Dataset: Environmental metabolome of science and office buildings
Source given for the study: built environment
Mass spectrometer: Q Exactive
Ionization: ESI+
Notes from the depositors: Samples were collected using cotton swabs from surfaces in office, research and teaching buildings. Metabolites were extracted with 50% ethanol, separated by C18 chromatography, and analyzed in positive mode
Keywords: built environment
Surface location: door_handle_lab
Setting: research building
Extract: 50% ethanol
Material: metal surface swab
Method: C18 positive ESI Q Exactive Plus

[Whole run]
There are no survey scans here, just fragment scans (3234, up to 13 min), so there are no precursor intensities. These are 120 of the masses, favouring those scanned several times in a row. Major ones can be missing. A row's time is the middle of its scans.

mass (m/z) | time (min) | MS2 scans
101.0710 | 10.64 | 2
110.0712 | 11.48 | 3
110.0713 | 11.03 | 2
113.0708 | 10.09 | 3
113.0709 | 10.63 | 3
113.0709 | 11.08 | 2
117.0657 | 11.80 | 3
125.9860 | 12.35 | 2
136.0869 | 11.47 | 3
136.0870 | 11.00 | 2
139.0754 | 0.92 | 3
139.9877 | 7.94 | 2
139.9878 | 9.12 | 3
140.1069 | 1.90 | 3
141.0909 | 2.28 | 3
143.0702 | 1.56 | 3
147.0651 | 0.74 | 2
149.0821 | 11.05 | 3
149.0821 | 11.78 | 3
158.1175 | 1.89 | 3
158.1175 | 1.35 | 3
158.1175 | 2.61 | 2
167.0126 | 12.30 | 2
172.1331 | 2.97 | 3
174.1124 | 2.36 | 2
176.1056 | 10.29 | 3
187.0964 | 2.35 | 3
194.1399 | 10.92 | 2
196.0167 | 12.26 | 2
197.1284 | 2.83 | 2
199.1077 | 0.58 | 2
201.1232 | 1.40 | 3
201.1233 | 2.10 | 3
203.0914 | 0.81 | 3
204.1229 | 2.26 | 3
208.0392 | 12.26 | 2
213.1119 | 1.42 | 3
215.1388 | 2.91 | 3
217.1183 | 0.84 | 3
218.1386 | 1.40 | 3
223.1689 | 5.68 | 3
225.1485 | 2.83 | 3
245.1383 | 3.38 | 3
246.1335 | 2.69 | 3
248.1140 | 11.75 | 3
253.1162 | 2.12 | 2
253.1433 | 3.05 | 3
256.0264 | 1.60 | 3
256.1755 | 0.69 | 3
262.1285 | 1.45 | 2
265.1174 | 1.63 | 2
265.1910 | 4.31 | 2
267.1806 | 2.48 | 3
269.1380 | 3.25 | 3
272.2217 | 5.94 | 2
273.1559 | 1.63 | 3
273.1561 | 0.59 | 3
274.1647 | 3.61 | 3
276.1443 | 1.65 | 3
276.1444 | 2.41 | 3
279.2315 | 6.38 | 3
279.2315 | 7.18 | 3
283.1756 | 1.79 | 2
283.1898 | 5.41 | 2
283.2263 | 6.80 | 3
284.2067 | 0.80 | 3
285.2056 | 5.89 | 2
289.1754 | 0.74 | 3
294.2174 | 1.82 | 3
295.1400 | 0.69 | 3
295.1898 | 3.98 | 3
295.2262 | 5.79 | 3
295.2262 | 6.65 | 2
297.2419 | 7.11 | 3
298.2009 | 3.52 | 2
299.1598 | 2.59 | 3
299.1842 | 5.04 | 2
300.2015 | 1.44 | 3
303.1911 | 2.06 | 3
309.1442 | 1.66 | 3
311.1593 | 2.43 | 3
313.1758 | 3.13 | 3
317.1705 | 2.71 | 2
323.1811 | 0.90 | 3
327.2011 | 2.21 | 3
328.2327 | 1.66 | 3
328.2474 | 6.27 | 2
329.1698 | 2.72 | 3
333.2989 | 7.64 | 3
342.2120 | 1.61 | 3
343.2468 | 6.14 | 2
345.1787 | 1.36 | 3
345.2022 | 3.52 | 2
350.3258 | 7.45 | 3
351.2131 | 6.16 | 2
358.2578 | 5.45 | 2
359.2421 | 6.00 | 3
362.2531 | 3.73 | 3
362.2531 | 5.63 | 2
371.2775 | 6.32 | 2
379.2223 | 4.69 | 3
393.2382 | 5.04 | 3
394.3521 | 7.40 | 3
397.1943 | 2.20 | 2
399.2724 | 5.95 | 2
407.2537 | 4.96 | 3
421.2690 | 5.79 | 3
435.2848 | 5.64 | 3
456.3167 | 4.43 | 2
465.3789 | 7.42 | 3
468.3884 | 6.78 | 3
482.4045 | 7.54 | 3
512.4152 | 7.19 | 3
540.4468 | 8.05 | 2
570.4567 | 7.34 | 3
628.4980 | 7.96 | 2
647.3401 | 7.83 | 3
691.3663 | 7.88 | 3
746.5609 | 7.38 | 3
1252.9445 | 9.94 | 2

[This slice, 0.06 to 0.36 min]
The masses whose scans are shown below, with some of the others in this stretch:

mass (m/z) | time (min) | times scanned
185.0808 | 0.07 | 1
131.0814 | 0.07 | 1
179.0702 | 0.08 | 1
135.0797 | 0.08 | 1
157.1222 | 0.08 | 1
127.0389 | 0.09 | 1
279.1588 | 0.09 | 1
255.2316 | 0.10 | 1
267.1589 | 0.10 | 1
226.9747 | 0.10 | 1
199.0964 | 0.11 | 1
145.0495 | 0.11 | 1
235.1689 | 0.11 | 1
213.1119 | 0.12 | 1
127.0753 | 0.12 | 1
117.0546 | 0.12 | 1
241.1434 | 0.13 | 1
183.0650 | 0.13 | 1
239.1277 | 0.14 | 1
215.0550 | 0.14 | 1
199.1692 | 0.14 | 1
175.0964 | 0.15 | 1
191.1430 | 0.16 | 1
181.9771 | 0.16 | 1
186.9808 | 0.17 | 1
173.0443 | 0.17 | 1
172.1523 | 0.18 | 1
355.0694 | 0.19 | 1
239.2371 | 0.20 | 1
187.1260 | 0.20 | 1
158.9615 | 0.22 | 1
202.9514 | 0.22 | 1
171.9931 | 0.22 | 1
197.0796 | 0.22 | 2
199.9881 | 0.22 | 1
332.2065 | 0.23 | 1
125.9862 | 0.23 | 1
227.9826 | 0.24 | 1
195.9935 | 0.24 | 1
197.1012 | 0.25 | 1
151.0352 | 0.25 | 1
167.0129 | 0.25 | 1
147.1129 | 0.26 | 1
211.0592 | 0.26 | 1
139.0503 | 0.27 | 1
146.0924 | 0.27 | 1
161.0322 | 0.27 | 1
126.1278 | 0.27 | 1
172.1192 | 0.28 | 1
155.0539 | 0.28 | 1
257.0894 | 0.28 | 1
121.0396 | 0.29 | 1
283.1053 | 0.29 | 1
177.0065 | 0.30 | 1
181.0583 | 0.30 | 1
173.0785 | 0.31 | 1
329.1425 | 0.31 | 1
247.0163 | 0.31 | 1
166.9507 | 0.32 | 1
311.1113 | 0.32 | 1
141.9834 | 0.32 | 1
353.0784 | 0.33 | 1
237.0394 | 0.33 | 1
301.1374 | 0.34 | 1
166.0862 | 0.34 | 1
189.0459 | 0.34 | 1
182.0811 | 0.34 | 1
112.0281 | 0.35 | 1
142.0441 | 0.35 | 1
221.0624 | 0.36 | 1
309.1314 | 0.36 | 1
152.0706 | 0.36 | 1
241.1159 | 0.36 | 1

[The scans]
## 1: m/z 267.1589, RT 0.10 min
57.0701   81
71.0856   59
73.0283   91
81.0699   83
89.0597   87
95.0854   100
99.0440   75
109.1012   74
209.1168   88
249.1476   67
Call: The ion is C15H23O4+. Estimated probability 0.99.
Assigned peaks: m/z 57.0701 C4H9+; m/z 71.0856 C5H11+ (C10H12O4 lost); m/z 73.0283 C3H5O2+ (C12H18O2 lost); m/z 81.0699 C6H9+ (C9H14O4 lost); m/z 95.0854 C7H11+ (C8H12O4 lost); m/z 99.0440 C5H7O2+ (C10H16O2 lost); m/z 109.1012 C8H13+ (C7H10O4 lost); m/z 209.1168 C12H17O3+ (C3H6O lost); m/z 249.1476 C15H21O3+ (H2O lost)

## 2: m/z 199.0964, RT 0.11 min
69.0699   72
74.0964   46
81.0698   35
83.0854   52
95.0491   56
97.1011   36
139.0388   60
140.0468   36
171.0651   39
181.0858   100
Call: C10H15O4+; most likely C10H14O4 as [M+H]+. No structure assigned. Estimated probability 0.97.
Assigned peaks: m/z 69.0699 C5H9+ (C5H6O4 lost); m/z 81.0698 C6H9+ (C4H6O4 lost); m/z 83.0854 C6H11+ (C4H4O4 lost); m/z 95.0491 C6H7O+ (C4H8O3 lost); m/z 97.1011 C7H13+ (C3H2O4 lost); m/z 139.0388 C7H7O3+ (C3H8O lost); m/z 140.0468 C7H8O3+•; m/z 171.0651 C8H11O4+ (C2H4 lost); m/z 181.0858 C10H13O3+ (H2O lost)

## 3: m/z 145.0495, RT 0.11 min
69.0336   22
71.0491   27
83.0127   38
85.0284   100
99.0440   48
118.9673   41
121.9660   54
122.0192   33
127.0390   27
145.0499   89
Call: The ion is C6H9O4+. Estimated probability 1.00.
Assigned peaks: m/z 69.0336 C4H5O+ (C2H4O3 lost); m/z 71.0491 C4H7O+ (C2H2O3 lost); m/z 83.0127 C4H3O2+ (C2H6O2 lost); m/z 85.0284 C4H5O2+ (C2H4O2 lost); m/z 99.0440 C5H7O2+ (CH2O2 lost); m/z 127.0390 C6H7O3+ (H2O lost); m/z 145.0499 C6H9O4+ precursor

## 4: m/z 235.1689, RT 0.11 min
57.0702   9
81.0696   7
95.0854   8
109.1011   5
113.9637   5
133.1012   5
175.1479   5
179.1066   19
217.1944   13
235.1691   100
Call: C15H23O2+; most likely C15H22O2 as [M+H]+. No structure assigned. Estimated probability 0.93.
Structure candidates for C15H22O2 [M+H]+, most likely first: 0.11 3,5-Ditert-butyl-4-hydroxybenzaldehyde, CC(C)(C)c1cc(C=O)cc(C(C)(C)C)c1O; 0.11 3,5-Di-tert-butylsalicylaldehyde, CC(C)(C)c1cc(C=O)c(O)c(C(C)(C)C)c1; 0.04 3,5-Di-tert-butylbenzoic acid, CC(C)(C)c1cc(C(=O)O)cc(C(C)(C)C)c1; 0.74 not listed
Assigned peaks: m/z 57.0702 C4H9+ (C11H14O2 lost); m/z 81.0696 C6H9+ (C9H14O2 lost); m/z 95.0854 C7H11+ (C8H12O2 lost); m/z 109.1011 C8H13+ (C7H10O2 lost); m/z 133.1012 C10H13+ (C5H10O2 lost); m/z 175.1479 C13H19+ (C2H4O2 lost); m/z 179.1066 C11H15O2+ (C4H8 lost); m/z 235.1691 C15H23O2+ precursor

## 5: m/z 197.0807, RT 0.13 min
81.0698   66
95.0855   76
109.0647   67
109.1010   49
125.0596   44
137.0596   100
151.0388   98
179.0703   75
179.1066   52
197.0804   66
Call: C10H13O4+; most likely C10H12O4 as [M+H]+. No structure assigned. Estimated probability 0.77.
Assigned peaks: m/z 81.0698 C6H9+ (C4H4O4 lost); m/z 95.0855 C7H11+ (C3H2O4 lost); m/z 109.0647 C7H9O+ (C3H4O3 lost); m/z 109.1010 C8H13+ (C2O4 lost); m/z 125.0596 C7H9O2+ (C3H4O2 lost); m/z 137.0596 C8H9O2+ (C2H4O2 lost); m/z 151.0388 C8H7O3+ (C2H6O lost); m/z 179.0703 C10H11O3+ (H2O lost); m/z 197.0804 C10H13O4+ precursor

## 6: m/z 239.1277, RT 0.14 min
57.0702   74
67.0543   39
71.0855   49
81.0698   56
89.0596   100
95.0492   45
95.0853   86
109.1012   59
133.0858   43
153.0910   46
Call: C13H19O4+; most likely C13H18O4 as [M+H]+. No structure assigned. Estimated probability 0.92.
Assigned peaks: m/z 57.0702 C4H9+ (C9H10O4 lost); m/z 67.0543 C5H7+ (C8H12O4 lost); m/z 71.0855 C5H11+ (C8H8O4 lost); m/z 81.0698 C6H9+ (C7H10O4 lost); m/z 89.0596 C4H9O2+ (C9H10O2 lost); m/z 95.0492 C6H7O+ (C7H12O3 lost); m/z 95.0853 C7H11+ (C6H8O4 lost); m/z 109.1012 C8H13+ (C5H6O4 lost); m/z 133.0858 C6H13O3+ (C7H6O lost); m/z 153.0910 C9H13O2+ (C4H6O2 lost)

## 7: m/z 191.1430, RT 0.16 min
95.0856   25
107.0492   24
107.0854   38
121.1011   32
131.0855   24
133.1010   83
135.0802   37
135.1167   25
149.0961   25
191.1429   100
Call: The ion is C13H19O+. Estimated probability 1.00.
Assigned peaks: m/z 95.0856 C7H11+ (C6H8O lost); m/z 107.0492 C7H7O+ (C6H12 lost); m/z 107.0854 C8H11+ (C5H8O lost); m/z 121.1011 C9H13+ (C4H6O lost); m/z 131.0855 C10H11+ (C3H8O lost); m/z 133.1010 C10H13+ (C3H6O lost); m/z 135.0802 C9H11O+ (C4H8 lost); m/z 135.1167 C10H15+ (C3H4O lost); m/z 149.0961 C10H13O+ (C3H6 lost); m/z 191.1429 C13H19O+ precursor

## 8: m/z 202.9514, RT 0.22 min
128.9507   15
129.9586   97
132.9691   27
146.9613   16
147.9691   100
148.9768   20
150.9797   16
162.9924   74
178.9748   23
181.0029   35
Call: Reads as inorganic or metal-containing ion. Estimated probability 0.80.

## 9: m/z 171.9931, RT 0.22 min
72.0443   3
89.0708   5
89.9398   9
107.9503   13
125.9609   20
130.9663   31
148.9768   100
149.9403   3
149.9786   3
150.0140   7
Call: Reads as inorganic or metal-containing ion. Estimated probability 0.80.

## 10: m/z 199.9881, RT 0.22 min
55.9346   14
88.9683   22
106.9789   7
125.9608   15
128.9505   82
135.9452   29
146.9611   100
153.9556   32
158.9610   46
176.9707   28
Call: Reads as inorganic or metal-containing ion. Estimated probability 0.80.

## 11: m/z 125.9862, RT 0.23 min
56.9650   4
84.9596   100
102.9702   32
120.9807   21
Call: Likely calcium adduct ion: CaC3H4NO2+. Estimated probability 0.65.

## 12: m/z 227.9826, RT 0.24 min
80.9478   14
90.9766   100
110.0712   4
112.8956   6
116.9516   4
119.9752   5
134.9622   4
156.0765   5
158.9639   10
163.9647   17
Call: Reads as inorganic or metal-containing ion. Estimated probability 0.65.

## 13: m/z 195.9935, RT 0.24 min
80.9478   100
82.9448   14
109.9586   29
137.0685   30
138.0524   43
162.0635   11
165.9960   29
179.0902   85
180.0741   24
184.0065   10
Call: Reads as inorganic or metal-containing ion. This scan alone may not settle the call. Estimated probability 0.78.

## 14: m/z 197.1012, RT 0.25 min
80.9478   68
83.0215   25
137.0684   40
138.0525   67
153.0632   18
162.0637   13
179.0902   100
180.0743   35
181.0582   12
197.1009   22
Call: Likely Arginine, NC(N)=NCCCC(N)C(=O)O (C6H14N4O2, [M+Na]+). Estimated probability 0.74. Class: Carboxylic acids and derivatives.
Structure candidates for C6H14N4O2 [M+Na]+, most likely first: 0.74 Arginine, NC(N)=NCCCC(N)C(=O)O; 0.26 not listed
Assigned peaks: m/z 137.0684 C5H10N2NaO+ (CH4N2O lost); m/z 138.0525 C5H9NNaO2+ (CH5N3 lost); m/z 153.0632 C5H10N2NaO2+ (CH4N2 lost); m/z 179.0902 C6H12N4NaO+ (H2O lost); m/z 180.0743 C6H11N3NaO2+ (NH3 lost); m/z 197.1009 C6H14N4NaO2+ precursor

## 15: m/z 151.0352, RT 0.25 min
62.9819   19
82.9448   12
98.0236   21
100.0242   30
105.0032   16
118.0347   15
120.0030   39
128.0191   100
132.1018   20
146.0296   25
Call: Likely magnesium adduct ion: MgC5H7N2O2+. Estimated probability 0.79.

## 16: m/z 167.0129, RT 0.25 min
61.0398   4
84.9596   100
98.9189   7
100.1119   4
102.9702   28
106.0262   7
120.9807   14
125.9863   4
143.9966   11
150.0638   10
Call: Reads as inorganic or metal-containing ion. Estimated probability 0.80.

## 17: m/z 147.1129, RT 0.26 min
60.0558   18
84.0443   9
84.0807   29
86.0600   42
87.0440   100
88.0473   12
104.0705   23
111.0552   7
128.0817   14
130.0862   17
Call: The ion is C6H15N2O2+. Estimated probability 0.97. Class: Carboxylic acids and derivatives.
Assigned peaks: m/z 84.0443 C4H6NO+; m/z 84.0807 C5H10N+ (CH5NO2 lost); m/z 86.0600 C4H8NO+ (C2H7NO lost); m/z 87.0440 C4H7O2+ (C2H8N2 lost); m/z 104.0705 C4H10NO2+ (C2H5N lost); m/z 130.0862 C6H12NO2+ (NH3 lost)

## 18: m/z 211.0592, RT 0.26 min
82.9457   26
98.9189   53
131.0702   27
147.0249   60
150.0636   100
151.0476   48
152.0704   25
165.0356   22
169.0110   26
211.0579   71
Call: Low-mass fragments fit 131.0702 C6H11O3+.

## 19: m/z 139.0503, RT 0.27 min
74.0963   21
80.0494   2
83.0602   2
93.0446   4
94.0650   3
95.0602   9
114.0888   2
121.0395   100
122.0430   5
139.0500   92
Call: Likely Urocanic acid, O=C(O)C=Cc1cnc[nH]1 (C6H6N2O2, [M+H]+). Estimated probability 0.78. Class: Azoles.
Structure candidates for C6H6N2O2 [M+H]+, most likely first: 0.78 Urocanic acid, O=C(O)C=Cc1cnc[nH]1; 0.22 not listed
Assigned peaks: m/z 95.0602 C5H7N2+ (CO2 lost); m/z 121.0395 C6H5N2O+ (H2O lost); m/z 139.0500 C6H7N2O2+ precursor

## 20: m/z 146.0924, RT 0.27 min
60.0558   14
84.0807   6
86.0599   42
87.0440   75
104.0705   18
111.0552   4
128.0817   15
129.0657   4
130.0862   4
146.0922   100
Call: C5H12N3O2+; most likely C5H11N3O2 as [M+H]+. No structure assigned. Estimated probability 0.99. Class: Carboxylic acids and derivatives.
Structure candidates for C5H11N3O2 [M+H]+, most likely first: 0.46 4-guanidinobutanoic acid, NC(N)=NCCCC(=O)O; 0.17 4-(hydrazinylmethylideneamino)butanoic acid, NN=CNCCCC(=O)O; 0.37 not listed
Assigned peaks: m/z 86.0599 C4H8NO+ (CH4N2O lost); m/z 87.0440 C4H7O2+ (CH5N3 lost); m/z 104.0705 C4H10NO2+ (CH2N2 lost); m/z 111.0552 C5H7N2O+ (H2O + NH3 lost); m/z 128.0817 C5H10N3O+ (H2O lost); m/z 129.0657 C5H9N2O2+ (NH3 lost); m/z 146.0922 C5H12N3O2+ precursor

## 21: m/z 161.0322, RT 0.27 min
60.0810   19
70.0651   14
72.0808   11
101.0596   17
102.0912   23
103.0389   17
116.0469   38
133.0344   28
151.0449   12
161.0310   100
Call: Appears at about the same time as scan 19, and together they fit one molecule, C6H6N2O2, as [M+H]+ there and [M+Na]+ here. That would make the ion C6H6N2NaO2+.

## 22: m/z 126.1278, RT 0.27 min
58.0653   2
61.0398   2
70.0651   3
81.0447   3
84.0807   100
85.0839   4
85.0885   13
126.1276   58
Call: The ion is C8H16N+. Estimated probability 0.96.
Structure candidates, most likely first: 0.20 dimethyl-bis(prop-2-enyl)azanium, C=CC[N+](C)(C)CC=C as [M]+; 0.09 1-methyl-1-prop-2-enylpyrrolidin-1-ium, C=CC[N+]1(C)CCCC1 as [M]+; 0.04 1-prop-2-enylpiperidine, C=CCN1CCCCC1 as [M+H]+; 0.67 not listed
Assigned peaks: m/z 84.0807 C5H10N+ (C3H6 lost); m/z 126.1276 C8H16N+ precursor

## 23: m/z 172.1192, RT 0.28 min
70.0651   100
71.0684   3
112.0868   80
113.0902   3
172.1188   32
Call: The ion is C6H14N5O+. Estimated probability 0.98.
Assigned peaks: m/z 70.0651 C4H8N+ (C2H6N4O lost); m/z 112.0868 C5H10N3+ (CH4N2O lost); m/z 172.1188 C6H14N5O+ precursor

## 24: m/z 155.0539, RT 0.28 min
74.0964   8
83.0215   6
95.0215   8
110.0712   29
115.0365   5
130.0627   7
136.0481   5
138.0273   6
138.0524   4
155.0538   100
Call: Ion formula probably C3H8N4NaO2+. This scan alone may not settle the call.

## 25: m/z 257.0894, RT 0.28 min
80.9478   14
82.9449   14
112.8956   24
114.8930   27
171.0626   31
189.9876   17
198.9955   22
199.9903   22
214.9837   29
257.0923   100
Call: Unassigned.

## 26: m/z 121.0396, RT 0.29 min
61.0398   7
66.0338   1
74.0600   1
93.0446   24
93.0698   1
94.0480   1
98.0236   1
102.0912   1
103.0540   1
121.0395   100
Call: Comes out with scan 19, and together they fit one molecule, C6H6N2O2, as [M+H]+ there and [M+H-H2O]+ here. [M+H-H2O]+ of C6H6N2O2; best candidate, uncertain: Urocanic acid, O=C(O)C=Cc1cnc[nH]1. Estimated probability 0.61.
Structure candidates for C6H6N2O2 [M+H-H2O]+, most likely first: 0.61 Urocanic acid, O=C(O)C=Cc1cnc[nH]1; 0.39 not listed
Assigned peaks: m/z 93.0446 C5H5N2+ (CO lost); m/z 121.0395 C6H5N2O+ precursor

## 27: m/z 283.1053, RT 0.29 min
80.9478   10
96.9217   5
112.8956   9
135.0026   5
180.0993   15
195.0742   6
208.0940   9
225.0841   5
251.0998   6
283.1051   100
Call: Unknown.

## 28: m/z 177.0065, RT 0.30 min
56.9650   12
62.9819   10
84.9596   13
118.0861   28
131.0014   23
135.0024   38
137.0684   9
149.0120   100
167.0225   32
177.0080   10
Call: Appears at about the same time as scan 19, and together they fit one molecule, C6H6N2O2, as [M+H]+ there and [M+K]+ here. From this scan alone: Likely calcium adduct ion: CaC4H9O5+. This scan alone may not settle the call. Estimated probability 0.95.

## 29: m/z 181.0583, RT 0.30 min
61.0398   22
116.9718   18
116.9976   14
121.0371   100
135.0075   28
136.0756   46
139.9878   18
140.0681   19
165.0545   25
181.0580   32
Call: The ion is C6H10N2NaO3+. This ion alone may not settle the call.

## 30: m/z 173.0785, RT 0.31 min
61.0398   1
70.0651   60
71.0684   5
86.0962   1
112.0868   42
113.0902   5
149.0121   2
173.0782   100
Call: Low-mass fragments fit 112.0868 C5H10N3+, 70.0651 C4H8N+. Commonly read as 70.0651 (proline immonium), though other structures fit.

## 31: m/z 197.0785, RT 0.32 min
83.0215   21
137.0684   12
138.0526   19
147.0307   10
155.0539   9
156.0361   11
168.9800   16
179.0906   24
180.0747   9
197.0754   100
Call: Unassigned.

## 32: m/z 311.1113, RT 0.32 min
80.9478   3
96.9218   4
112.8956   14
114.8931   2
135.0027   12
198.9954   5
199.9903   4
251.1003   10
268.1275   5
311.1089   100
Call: Unknown.

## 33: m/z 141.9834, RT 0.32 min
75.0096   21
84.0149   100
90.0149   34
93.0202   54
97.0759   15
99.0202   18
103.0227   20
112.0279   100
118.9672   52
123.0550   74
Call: Unassigned.

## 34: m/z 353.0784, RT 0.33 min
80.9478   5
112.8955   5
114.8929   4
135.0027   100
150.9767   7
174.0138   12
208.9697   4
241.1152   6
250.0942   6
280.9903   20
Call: Tentative formulas, best first: C16H18FN2O2S2+, score 0.09.

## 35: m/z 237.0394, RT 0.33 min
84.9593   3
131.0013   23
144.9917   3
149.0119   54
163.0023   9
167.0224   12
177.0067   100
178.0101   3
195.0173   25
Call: Reads as metal adduct ion. Estimated probability 0.74.

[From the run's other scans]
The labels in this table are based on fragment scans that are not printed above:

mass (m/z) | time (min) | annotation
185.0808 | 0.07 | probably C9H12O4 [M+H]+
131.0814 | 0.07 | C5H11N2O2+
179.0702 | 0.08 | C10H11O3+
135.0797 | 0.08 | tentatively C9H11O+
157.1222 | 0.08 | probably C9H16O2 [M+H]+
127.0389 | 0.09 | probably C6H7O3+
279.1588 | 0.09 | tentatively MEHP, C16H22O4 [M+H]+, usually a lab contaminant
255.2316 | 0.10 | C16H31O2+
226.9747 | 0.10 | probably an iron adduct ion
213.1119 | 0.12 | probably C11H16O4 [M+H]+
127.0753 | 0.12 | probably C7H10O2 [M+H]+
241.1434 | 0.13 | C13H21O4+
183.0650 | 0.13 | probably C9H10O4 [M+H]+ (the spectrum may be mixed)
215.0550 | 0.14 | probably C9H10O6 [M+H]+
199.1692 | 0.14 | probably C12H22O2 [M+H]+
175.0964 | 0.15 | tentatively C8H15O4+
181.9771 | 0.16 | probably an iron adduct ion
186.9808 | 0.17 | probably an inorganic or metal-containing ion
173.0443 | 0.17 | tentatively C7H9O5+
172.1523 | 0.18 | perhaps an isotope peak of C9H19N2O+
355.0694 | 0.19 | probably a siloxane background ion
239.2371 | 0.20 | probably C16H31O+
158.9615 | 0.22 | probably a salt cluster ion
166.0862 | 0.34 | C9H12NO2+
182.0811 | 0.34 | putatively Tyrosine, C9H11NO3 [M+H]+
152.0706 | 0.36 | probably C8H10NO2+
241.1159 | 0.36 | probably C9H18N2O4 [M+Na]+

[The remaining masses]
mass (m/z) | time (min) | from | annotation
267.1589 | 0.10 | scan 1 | C15H23O4+
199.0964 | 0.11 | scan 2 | probably C10H14O4 [M+H]+
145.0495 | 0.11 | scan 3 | C6H9O4+
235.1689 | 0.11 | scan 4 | probably C15H22O2 [M+H]+
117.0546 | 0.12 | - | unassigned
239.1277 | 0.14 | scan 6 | probably C13H18O4 [M+H]+
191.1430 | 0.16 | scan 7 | C13H19O+
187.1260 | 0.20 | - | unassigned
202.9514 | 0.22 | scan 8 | probably an inorganic or metal-containing ion
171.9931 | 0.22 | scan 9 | probably an inorganic or metal-containing ion
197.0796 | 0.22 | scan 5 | probably C10H12O4 [M+H]+
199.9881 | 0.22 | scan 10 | probably an inorganic or metal-containing ion
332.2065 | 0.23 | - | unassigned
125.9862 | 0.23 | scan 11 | probably a calcium adduct ion
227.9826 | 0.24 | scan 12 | probably an inorganic or metal-containing ion
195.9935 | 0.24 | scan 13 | probably an inorganic or metal-containing ion
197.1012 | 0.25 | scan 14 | likely Arginine, C6H14N4O2 [M+Na]+
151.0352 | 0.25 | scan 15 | probably a magnesium adduct ion
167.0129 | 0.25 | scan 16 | probably an inorganic or metal-containing ion
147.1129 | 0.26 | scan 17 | C6H15N2O2+
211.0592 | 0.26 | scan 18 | unassigned
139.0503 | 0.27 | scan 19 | likely Urocanic acid, C6H6N2O2 [M+H]+
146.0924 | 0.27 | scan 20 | probably C5H11N3O2 [M+H]+
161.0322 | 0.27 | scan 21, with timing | probably [M+Na]+ of the molecule that gives 139.0503 (likely Urocanic acid)
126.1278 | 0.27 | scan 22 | C8H16N+
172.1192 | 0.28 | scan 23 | C6H14N5O+
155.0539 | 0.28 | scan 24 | tentatively C3H8N4NaO2+
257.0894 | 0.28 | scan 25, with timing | probably [M+K]+ of the molecule that gives 241.1159 (C9H18N2O4)
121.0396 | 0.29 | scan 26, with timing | probably [M+H-H2O]+ of the molecule that gives 139.0503 (likely Urocanic acid)
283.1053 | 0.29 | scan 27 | unassigned
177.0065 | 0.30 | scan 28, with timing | probably [M+K]+ of the molecule that gives 139.0503 (likely Urocanic acid)
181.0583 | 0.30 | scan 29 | probably C6H10N2NaO3+
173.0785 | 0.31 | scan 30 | unassigned
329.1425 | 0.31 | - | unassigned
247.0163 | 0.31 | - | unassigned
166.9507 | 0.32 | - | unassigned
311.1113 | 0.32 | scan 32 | unassigned
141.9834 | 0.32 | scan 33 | unassigned
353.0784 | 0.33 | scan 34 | unassigned
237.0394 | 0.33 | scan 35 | probably a metal adduct ion
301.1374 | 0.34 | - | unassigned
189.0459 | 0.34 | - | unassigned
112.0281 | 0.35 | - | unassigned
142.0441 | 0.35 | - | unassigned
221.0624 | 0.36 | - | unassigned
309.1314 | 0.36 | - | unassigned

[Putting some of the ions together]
- At 0.27 min, 4 masses probably come from one molecule, likely Urocanic acid (C6H6N2O2): 139.0503 [M+H]+, 161.0322 [M+Na]+, 177.0065 [M+K]+ and 121.0396 [M+H-H2O]+.
- At 0.36 min, 2 masses probably come from one molecule, C9H18N2O4: 241.1159 [M+Na]+ and 257.0894 [M+K]+.